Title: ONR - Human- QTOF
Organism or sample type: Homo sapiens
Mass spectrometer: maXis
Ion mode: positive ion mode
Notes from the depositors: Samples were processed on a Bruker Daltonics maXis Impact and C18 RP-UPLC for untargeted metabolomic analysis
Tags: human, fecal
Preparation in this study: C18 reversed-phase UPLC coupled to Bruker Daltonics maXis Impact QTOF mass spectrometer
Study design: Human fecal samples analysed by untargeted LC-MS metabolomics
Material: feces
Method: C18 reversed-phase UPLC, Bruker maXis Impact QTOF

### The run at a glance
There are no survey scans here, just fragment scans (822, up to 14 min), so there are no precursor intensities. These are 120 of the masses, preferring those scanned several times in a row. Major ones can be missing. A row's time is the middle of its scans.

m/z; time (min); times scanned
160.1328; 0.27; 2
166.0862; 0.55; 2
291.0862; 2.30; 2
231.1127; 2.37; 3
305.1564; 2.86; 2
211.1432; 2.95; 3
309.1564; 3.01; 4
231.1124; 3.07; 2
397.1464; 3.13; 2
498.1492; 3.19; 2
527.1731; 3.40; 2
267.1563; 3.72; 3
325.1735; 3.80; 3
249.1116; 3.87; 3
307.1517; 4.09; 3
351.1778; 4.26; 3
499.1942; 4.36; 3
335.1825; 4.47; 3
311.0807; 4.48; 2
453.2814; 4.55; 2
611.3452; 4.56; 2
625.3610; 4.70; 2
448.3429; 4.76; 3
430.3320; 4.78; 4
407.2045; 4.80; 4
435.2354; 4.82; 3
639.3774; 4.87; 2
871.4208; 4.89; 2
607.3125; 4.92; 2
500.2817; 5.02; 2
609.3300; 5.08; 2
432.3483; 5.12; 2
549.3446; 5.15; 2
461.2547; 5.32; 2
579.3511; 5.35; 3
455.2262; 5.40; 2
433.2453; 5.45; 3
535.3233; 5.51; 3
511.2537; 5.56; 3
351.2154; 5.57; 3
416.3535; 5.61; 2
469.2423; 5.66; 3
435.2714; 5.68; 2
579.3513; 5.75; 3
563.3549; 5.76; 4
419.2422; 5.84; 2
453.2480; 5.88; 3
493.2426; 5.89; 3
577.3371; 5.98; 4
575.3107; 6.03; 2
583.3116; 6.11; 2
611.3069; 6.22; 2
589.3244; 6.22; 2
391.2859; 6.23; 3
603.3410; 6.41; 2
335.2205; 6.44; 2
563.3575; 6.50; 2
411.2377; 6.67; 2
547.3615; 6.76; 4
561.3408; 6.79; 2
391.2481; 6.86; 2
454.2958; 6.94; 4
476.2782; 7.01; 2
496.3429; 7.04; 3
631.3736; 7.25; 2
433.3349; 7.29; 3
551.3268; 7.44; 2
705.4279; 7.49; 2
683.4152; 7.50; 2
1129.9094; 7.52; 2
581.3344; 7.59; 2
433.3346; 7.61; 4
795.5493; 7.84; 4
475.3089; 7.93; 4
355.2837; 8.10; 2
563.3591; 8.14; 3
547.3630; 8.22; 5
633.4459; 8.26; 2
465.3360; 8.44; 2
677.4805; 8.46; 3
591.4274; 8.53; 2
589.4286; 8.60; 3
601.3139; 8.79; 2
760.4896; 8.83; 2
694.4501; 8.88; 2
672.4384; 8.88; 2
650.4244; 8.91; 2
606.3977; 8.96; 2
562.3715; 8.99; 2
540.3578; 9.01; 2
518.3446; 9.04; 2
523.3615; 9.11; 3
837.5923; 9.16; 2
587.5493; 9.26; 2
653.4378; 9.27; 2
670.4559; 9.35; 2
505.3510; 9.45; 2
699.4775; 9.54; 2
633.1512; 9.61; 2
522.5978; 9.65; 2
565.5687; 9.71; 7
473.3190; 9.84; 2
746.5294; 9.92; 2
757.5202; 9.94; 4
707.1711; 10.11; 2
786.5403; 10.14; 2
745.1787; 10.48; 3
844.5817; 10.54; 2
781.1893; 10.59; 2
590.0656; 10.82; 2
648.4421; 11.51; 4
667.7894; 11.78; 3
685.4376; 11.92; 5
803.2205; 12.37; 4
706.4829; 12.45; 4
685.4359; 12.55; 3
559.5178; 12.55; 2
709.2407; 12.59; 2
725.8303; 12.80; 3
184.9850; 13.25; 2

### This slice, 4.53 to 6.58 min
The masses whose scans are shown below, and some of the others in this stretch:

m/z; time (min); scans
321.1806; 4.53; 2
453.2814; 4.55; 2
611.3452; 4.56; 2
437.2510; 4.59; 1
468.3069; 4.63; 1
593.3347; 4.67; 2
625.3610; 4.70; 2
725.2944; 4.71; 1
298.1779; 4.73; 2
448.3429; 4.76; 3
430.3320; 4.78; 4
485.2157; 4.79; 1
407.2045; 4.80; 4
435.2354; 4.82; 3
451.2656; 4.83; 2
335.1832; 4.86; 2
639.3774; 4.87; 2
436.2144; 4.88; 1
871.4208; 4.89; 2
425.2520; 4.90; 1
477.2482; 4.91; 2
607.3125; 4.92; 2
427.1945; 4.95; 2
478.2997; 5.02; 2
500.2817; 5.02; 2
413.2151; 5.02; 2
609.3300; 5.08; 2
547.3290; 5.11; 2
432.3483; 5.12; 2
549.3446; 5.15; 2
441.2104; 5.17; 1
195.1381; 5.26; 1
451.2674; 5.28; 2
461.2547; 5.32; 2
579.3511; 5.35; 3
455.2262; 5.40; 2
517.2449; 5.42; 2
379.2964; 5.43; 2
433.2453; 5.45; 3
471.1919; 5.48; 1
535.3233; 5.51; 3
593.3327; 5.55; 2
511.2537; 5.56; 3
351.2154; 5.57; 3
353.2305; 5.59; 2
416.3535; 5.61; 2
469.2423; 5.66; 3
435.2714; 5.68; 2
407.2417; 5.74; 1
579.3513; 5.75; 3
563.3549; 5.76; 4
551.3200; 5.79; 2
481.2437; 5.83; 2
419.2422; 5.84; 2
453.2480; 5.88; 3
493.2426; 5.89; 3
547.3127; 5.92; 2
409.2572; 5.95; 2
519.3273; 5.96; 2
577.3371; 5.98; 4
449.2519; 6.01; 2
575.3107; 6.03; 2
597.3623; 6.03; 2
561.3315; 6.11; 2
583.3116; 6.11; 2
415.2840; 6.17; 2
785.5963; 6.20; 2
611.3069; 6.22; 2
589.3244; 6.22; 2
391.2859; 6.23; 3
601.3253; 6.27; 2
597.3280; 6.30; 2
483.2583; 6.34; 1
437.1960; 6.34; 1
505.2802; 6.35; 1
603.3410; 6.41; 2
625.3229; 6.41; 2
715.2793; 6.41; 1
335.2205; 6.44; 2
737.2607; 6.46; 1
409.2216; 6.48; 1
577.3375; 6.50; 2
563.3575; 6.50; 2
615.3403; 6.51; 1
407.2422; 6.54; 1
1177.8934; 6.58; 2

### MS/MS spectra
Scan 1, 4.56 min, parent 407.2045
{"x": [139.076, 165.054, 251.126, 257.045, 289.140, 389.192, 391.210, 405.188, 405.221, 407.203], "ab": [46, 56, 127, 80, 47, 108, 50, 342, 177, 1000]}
Tentative composition C20H32NaO7+. A better scan would help confirm this.

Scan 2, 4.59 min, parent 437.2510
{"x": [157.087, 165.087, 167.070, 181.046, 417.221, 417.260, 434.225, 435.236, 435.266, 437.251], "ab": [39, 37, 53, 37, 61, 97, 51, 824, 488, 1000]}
Tentative composition C22H38NaO7+. A better scan would help confirm this.

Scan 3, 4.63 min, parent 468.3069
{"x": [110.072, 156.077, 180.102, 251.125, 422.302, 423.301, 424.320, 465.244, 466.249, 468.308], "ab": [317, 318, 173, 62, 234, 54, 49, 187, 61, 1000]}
Tentative composition C24H42N3O6+. A better scan would help confirm this. Confidence 0.78.
Assigned peaks:
- 110.072 C5H8N3+
- 156.077 C6H10N3O2+
- 180.102 C10H14NO2+
- 251.125 C9H19N2O6+
- 422.302 C23H40N3O4+ (loss of CH2O2)
- 424.320 C23H42N3O4+ (loss of CO2)
- 468.308 C24H42N3O6+ precursor

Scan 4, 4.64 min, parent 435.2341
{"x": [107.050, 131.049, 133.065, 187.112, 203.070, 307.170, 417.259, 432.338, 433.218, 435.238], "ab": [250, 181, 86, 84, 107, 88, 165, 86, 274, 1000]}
Tentative composition C22H36NaO7+. A better scan would help confirm this. Confidence 0.58.
Assigned peaks:
- 107.050 C7H7O+
- 131.049 C9H7O+
- 133.065 C9H9O+
- 187.112 C13H15O+
- 203.070 C12H11O3+
- 435.238 C22H36NaO7+ precursor

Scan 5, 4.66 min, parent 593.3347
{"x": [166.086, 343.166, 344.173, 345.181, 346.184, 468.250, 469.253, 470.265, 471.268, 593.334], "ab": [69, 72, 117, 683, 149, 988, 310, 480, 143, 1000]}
[M+H]+ of C33H44N4O6; best candidate, uncertain: Urobilinogen, CCC1=C(C)C(Cc2[nH]c(Cc3[nH]c(CC4NC(=O)C(C)=C4CC)c(C)c3CCC(=O)O)c(CCC(=O)O)c2C)NC1=O. Confidence 0.59. Class: Tetrapyrroles and derivatives.
Chance of each structure for C33H44N4O6 [M+H]+:
- Urobilinogen, CCC1=C(C)C(Cc2[nH]c(Cc3[nH]c(CC4NC(=O)C(C)=C4CC)c(C)c3CCC(=O)O)c(CCC(=O)O)c2C)NC1=O: 59%
- CCC=C(C)C(Cc1[nH]c(C=C2N=C(CC3NC(=O)C(C)=C3CC)C(C)=C2CCC(=O)O)c(CCC(=O)O)c1C)NC=O: 4%
- CCC1=C(C)C(Cc2[nH]c(Cc3[nH]c(CC4NC(=O)C(CC)=C4C)c(C)c3CCC(=O)O)c(CCC(=O)O)c2C)NC1=O: 4%
- none of these: 33%
Assigned peaks:
- 166.086 C9H12NO2+
- 343.166 C19H23N2O4+
- 345.181 C19H25N2O4+
- 468.250 C26H34N3O5+
- 470.265 C26H36N3O5+
- 593.334 C33H45N4O6+ precursor

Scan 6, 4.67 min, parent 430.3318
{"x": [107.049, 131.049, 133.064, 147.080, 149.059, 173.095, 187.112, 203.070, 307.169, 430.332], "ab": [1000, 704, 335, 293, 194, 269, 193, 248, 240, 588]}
Composition C27H44NO3+; not identified further. Confidence 0.94. Class: Steroids and steroid derivatives. A better scan would help confirm this.
Assigned peaks:
- 107.049 C7H7O+
- 131.049 C9H7O+
- 133.064 C9H9O+
- 147.080 C10H11O+
- 149.059 C9H9O2+
- 187.112 C13H15O+
- 203.070 C12H11O3+
- 430.332 C27H44NO3+ precursor

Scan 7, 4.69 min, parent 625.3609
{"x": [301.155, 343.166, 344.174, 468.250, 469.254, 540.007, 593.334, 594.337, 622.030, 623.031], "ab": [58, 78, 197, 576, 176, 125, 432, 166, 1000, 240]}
Likely formula C34H48N4O7 ([M+H]+, ion C34H49N4O7+).

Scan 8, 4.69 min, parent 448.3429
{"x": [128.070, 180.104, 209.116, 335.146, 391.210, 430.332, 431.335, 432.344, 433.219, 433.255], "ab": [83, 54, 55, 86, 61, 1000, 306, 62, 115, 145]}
Tentative composition C27H46NO4+. Confidence 0.79.
Assigned peaks:
- 128.070 C6H10NO2+
- 180.104 C10H14NO2+
- 209.116 C12H17O3+
- 430.332 C27H44NO3+ (loss of H2O)

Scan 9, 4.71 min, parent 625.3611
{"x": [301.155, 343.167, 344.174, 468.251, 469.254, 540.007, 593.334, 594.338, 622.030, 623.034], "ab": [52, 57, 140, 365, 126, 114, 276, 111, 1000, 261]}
Composition C34H49N4O7+; not identified further. A better scan would help confirm this. Some main peaks are unassigned, so the spectrum may be mixed.

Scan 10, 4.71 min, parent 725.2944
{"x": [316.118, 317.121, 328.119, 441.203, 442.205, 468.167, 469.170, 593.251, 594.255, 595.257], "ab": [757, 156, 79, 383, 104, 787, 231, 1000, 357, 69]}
Tentative composition C37H45N2O13+. Confidence 0.65.
Assigned peaks:
- 316.118 C17H18NO5+
- 328.119 C18H18NO5+
- 468.167 C25H26NO8+
- 593.251 C32H37N2O9+

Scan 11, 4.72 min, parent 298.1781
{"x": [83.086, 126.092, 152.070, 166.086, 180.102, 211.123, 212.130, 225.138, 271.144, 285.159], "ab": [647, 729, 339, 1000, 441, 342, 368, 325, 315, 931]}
Small ions: 83.086 C6H11+.

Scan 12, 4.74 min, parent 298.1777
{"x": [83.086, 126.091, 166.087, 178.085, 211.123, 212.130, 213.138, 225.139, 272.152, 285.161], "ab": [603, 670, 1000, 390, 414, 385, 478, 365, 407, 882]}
Small ions: 83.086 C6H11+.

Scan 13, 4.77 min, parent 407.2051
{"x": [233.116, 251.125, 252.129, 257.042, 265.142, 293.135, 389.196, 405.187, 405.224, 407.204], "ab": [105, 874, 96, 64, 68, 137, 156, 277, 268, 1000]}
Tentative composition C20H32NaO7+. Confidence 0.69.
Assigned peaks:
- 251.125 C12H20NaO4+
- 293.135 C14H22NaO5+
- 389.196 C20H30NaO6+ (loss of H2O)
- 407.204 C20H32NaO7+ precursor

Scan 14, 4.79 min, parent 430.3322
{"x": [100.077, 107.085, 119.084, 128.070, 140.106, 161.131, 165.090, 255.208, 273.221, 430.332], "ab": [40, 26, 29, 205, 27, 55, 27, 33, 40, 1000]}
Tentative composition C27H44NO3+. Confidence 0.80.
Assigned peaks:
- 100.077 C5H10NO+
- 107.085 C8H11+
- 128.070 C6H10NO2+
- 140.106 C8H14NO+
- 273.221 C19H29O+
- 430.332 C27H44NO3+ precursor

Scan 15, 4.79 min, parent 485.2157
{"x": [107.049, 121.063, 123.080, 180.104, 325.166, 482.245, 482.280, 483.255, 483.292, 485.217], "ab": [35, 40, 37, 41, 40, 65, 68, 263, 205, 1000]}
Tentative composition C25H34NaO8+. A better scan would help confirm this.

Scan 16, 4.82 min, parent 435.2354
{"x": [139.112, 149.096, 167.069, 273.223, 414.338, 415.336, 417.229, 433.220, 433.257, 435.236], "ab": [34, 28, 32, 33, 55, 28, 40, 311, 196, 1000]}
Tentative composition C22H36NaO7+. A better scan would help confirm this.

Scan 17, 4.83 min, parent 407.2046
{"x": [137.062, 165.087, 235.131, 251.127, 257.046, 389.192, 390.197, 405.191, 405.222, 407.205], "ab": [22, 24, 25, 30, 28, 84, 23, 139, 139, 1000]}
Tentative composition C20H32NaO7+. A better scan would help confirm this. Confidence 0.75.
Assigned peaks:
- 235.131 C12H20NaO3+
- 389.192 C20H30NaO6+ (loss of H2O)
- 407.205 C20H32NaO7+ precursor

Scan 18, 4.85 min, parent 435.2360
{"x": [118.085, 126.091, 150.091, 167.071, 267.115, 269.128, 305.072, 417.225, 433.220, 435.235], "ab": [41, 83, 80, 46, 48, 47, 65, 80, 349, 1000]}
Tentative composition C22H36NaO7+. A better scan would help confirm this.

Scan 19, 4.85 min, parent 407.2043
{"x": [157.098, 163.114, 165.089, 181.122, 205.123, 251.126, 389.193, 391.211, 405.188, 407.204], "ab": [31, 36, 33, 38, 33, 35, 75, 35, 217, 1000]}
Tentative composition C20H32NaO7+. A better scan would help confirm this. Confidence 0.71.
Assigned peaks:
- 165.089 C8H14NaO2+
- 181.122 C11H17O2+
- 205.123 C13H17O2+
- 389.193 C20H30NaO6+ (loss of H2O)
- 407.204 C20H32NaO7+ precursor

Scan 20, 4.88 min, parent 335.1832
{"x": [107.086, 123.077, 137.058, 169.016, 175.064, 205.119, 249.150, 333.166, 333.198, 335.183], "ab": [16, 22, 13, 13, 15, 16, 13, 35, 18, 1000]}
Tentative composition C17H28NaO5+. A better scan would help confirm this.

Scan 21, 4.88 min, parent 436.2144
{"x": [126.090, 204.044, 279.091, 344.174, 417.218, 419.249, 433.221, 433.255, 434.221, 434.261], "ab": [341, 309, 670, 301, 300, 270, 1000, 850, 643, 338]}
Unknown.

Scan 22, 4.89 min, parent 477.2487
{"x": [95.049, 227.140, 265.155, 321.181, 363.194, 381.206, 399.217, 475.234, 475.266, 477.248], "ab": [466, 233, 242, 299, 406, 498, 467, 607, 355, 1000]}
Likely formula C26H36O8 ([M+H]+, ion C26H37O8+). A better scan would help confirm this. Confidence 0.80.
Assigned peaks:
- 95.049 C6H7O+
- 363.194 C24H27O3+
- 381.206 C24H29O4+
- 399.217 C24H31O5+ (loss of C2H6O3)
- 477.248 C26H37O8+ precursor

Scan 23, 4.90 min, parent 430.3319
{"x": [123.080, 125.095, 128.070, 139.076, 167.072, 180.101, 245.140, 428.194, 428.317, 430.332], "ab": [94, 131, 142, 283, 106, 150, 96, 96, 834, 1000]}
Tentative composition C27H44NO3+.

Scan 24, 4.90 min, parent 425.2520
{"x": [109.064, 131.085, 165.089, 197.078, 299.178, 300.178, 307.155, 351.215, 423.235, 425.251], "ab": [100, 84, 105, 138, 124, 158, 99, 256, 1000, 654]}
No confident match or formula.

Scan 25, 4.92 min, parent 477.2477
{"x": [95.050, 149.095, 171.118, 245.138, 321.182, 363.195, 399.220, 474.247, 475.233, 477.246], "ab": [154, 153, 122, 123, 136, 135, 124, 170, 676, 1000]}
Tentative composition C26H37O8+. A better scan would help confirm this.

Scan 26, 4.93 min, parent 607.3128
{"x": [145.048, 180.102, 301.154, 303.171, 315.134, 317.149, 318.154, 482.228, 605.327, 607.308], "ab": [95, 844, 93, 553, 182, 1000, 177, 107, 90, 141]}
Likely formula C33H42N4O7 ([M+H]+, ion C33H43N4O7+). Confidence 0.82.
Assigned peaks:
- 180.102 C10H14NO2+
- 303.171 C17H23N2O3+
- 315.134 C17H19N2O4+
- 482.228 C26H32N3O6+
- 607.308 C33H43N4O7+ precursor

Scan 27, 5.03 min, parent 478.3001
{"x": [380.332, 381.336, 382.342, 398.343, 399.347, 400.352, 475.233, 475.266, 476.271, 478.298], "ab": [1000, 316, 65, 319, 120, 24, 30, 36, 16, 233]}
Tentative composition C27H44NO4S+. Confidence 0.63. Class: Steroids and steroid derivatives.
Assigned peaks:
- 380.332 C27H42N+ (loss of H2O4S)
- 398.343 C27H44NO+ (loss of SO3)
- 478.298 C27H44NO4S+ precursor

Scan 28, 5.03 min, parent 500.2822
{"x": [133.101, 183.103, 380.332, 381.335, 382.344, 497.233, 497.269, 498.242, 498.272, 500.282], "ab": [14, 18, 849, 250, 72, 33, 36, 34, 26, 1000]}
Tentative composition C27H43NNaO4S+. Confidence 0.64.
Chance of each structure for C27H43NO4S [M+Na]+:
- CC1CCC2C(C)C3C(CC4C5CC=C6CC(OS(=O)(=O)O)CCC6(C)C5CCC43C)N2C1 (in silico): 12%
- none of these: 88%
Assigned peaks:
- 380.332 C25H43NNa+
- 500.282 C27H43NNaO4S+ precursor

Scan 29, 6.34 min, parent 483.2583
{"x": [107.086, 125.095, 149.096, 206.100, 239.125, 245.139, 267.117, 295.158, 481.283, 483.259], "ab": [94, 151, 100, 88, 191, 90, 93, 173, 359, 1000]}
Likely formula C23H40O9 ([M+Na]+, ion C23H40NaO9+). A better scan would help confirm this. Confidence 0.92.
Assigned peaks:
- 107.086 C8H11+
- 149.096 C10H13O+
- 239.125 C11H20NaO4+
- 245.139 C12H21O5+
- 483.259 C23H40NaO9+ precursor

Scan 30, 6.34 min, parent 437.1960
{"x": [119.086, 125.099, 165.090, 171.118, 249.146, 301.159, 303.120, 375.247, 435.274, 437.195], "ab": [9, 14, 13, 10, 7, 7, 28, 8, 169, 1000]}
Tentative composition C24H30NaO6+. A better scan would help confirm this.

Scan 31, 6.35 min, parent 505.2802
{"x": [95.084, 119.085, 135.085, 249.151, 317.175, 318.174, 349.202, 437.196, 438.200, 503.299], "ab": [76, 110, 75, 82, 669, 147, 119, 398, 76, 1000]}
Not annotated.

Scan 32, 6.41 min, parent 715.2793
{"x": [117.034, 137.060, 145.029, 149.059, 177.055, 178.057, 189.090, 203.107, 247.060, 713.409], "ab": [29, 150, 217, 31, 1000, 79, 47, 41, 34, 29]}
Tentative composition C40H43O12+. Confidence 0.88. Class: Dibenzylbutane lignans.
Assigned peaks:
- 137.060 C8H9O2+
- 145.029 C9H5O2+
- 177.055 C10H9O3+
- 189.090 C12H13O2+
- 203.107 C13H15O2+

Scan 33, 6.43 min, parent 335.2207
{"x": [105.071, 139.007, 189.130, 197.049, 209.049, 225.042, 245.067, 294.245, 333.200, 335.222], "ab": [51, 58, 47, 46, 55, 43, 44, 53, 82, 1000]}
Tentative composition C20H31O4+. A better scan would help confirm this.

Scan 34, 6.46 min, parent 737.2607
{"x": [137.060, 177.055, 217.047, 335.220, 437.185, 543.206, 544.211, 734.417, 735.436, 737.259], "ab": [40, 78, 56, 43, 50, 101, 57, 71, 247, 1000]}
Tentative composition C40H42NaO12+. Confidence 0.59.
Chance of each structure for C40H42O12 [M+Na]+:
- COc1cc(C=CC(=O)OCC(Cc2ccc(O)c(OC)c2)C(COC(=O)C=Cc2ccc(O)c(OC)c2)Cc2ccc(O)c(OC)c2)ccc1O: 40%
- none of these: 60%
Assigned peaks:
- 137.060 C8H9O2+
- 177.055 C10H9O3+
- 217.047 C10H10NaO4+
- 543.206 C32H31O8+
- 737.259 C40H42NaO12+ precursor

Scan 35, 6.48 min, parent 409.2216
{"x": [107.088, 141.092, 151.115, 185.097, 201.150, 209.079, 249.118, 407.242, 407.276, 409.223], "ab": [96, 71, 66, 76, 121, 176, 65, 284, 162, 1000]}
Likely formula C20H34O7 ([M+Na]+, ion C20H34NaO7+). A better scan would help confirm this. Confidence 0.83.
Assigned peaks:
- 141.092 C8H13O2+
- 185.097 C13H13O+
- 201.150 C11H21O3+
- 209.079 C9H14NaO4+
- 409.223 C20H34NaO7+ precursor

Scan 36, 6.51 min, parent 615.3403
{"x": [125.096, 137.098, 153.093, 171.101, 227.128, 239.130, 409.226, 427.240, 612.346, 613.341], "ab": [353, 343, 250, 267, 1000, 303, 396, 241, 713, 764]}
Small ions: 153.093 C9H13O2+, 137.098 C9H13O+.

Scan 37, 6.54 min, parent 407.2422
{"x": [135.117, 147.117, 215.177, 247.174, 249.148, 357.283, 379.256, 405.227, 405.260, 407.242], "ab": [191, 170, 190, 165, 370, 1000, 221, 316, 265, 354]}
Small ions: 147.117 C11H15+.

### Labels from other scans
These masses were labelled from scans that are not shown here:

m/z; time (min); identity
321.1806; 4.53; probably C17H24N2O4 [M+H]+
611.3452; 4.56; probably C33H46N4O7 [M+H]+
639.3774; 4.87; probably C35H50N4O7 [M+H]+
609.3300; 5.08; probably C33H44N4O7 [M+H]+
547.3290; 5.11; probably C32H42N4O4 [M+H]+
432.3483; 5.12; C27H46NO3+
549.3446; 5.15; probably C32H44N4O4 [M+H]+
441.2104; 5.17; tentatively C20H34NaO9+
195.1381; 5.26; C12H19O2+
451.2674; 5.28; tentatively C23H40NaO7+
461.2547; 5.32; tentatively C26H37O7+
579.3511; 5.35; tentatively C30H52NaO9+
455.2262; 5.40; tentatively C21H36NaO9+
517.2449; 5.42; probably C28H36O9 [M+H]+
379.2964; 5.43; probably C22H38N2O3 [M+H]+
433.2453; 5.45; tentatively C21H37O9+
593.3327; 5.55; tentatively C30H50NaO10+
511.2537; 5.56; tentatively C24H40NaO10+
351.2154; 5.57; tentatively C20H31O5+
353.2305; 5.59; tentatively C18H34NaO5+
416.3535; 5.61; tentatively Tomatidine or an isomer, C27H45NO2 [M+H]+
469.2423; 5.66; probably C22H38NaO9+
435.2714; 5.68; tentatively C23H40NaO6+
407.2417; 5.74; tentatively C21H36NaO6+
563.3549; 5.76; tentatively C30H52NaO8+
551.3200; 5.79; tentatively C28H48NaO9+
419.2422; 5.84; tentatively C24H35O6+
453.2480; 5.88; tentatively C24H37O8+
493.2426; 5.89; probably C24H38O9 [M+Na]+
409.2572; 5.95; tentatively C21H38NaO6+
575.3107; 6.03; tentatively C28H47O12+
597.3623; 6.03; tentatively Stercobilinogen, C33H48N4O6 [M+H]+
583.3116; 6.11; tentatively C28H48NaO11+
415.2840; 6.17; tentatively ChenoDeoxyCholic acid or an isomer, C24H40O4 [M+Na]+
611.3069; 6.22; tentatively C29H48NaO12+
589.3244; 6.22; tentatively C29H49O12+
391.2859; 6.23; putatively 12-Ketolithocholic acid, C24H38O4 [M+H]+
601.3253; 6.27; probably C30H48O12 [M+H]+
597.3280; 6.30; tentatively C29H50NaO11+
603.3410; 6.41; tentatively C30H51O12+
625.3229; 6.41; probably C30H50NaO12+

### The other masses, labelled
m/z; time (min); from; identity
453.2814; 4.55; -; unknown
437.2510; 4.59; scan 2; tentatively C22H38NaO7+
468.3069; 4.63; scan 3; tentatively C24H42N3O6+
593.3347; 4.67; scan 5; tentatively Urobilinogen, C33H44N4O6 [M+H]+
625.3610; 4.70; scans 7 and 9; probably C34H48N4O7 [M+H]+
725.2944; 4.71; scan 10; tentatively C37H45N2O13+
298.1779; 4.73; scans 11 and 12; unknown
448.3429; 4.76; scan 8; tentatively C27H46NO4+
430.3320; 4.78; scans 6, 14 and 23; probably C27H44NO3+
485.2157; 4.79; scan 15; tentatively C25H34NaO8+
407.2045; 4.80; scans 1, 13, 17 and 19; tentatively C20H32NaO7+
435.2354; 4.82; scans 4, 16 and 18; tentatively C22H36NaO7+
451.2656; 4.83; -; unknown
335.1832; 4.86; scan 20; tentatively C17H28NaO5+
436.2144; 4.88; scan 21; unknown
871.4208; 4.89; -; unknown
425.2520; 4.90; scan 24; unknown
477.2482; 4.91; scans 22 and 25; probably C26H36O8 [M+H]+
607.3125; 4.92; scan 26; probably C33H42N4O7 [M+H]+
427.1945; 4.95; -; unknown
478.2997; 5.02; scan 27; tentatively C27H44NO4S+
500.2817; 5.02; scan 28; tentatively C27H43NNaO4S+
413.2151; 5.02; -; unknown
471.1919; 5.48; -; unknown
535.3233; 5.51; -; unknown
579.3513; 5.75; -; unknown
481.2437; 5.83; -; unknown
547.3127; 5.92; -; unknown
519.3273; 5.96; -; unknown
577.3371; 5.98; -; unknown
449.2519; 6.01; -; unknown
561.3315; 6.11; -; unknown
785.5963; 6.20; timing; probably [2M+H]+ of the molecule that gives 415.2840 (tentatively ChenoDeoxyCholic acid or an isomer)
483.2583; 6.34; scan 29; probably C23H40O9 [M+Na]+
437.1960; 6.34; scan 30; tentatively C24H30NaO6+
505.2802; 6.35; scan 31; unknown
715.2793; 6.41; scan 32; tentatively C40H43O12+
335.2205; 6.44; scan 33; tentatively C20H31O4+
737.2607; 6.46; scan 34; tentatively C40H42NaO12+
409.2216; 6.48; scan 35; probably C20H34O7 [M+Na]+
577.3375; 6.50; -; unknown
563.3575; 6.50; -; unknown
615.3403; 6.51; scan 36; unknown
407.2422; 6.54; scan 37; unknown
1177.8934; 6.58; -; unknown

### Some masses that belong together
- At 6.17 min, 2 masses probably come from one molecule, tentatively ChenoDeoxyCholic acid or an isomer (C24H40O4): 415.2840 [M+Na]+ and 785.5963 [2M+H]+.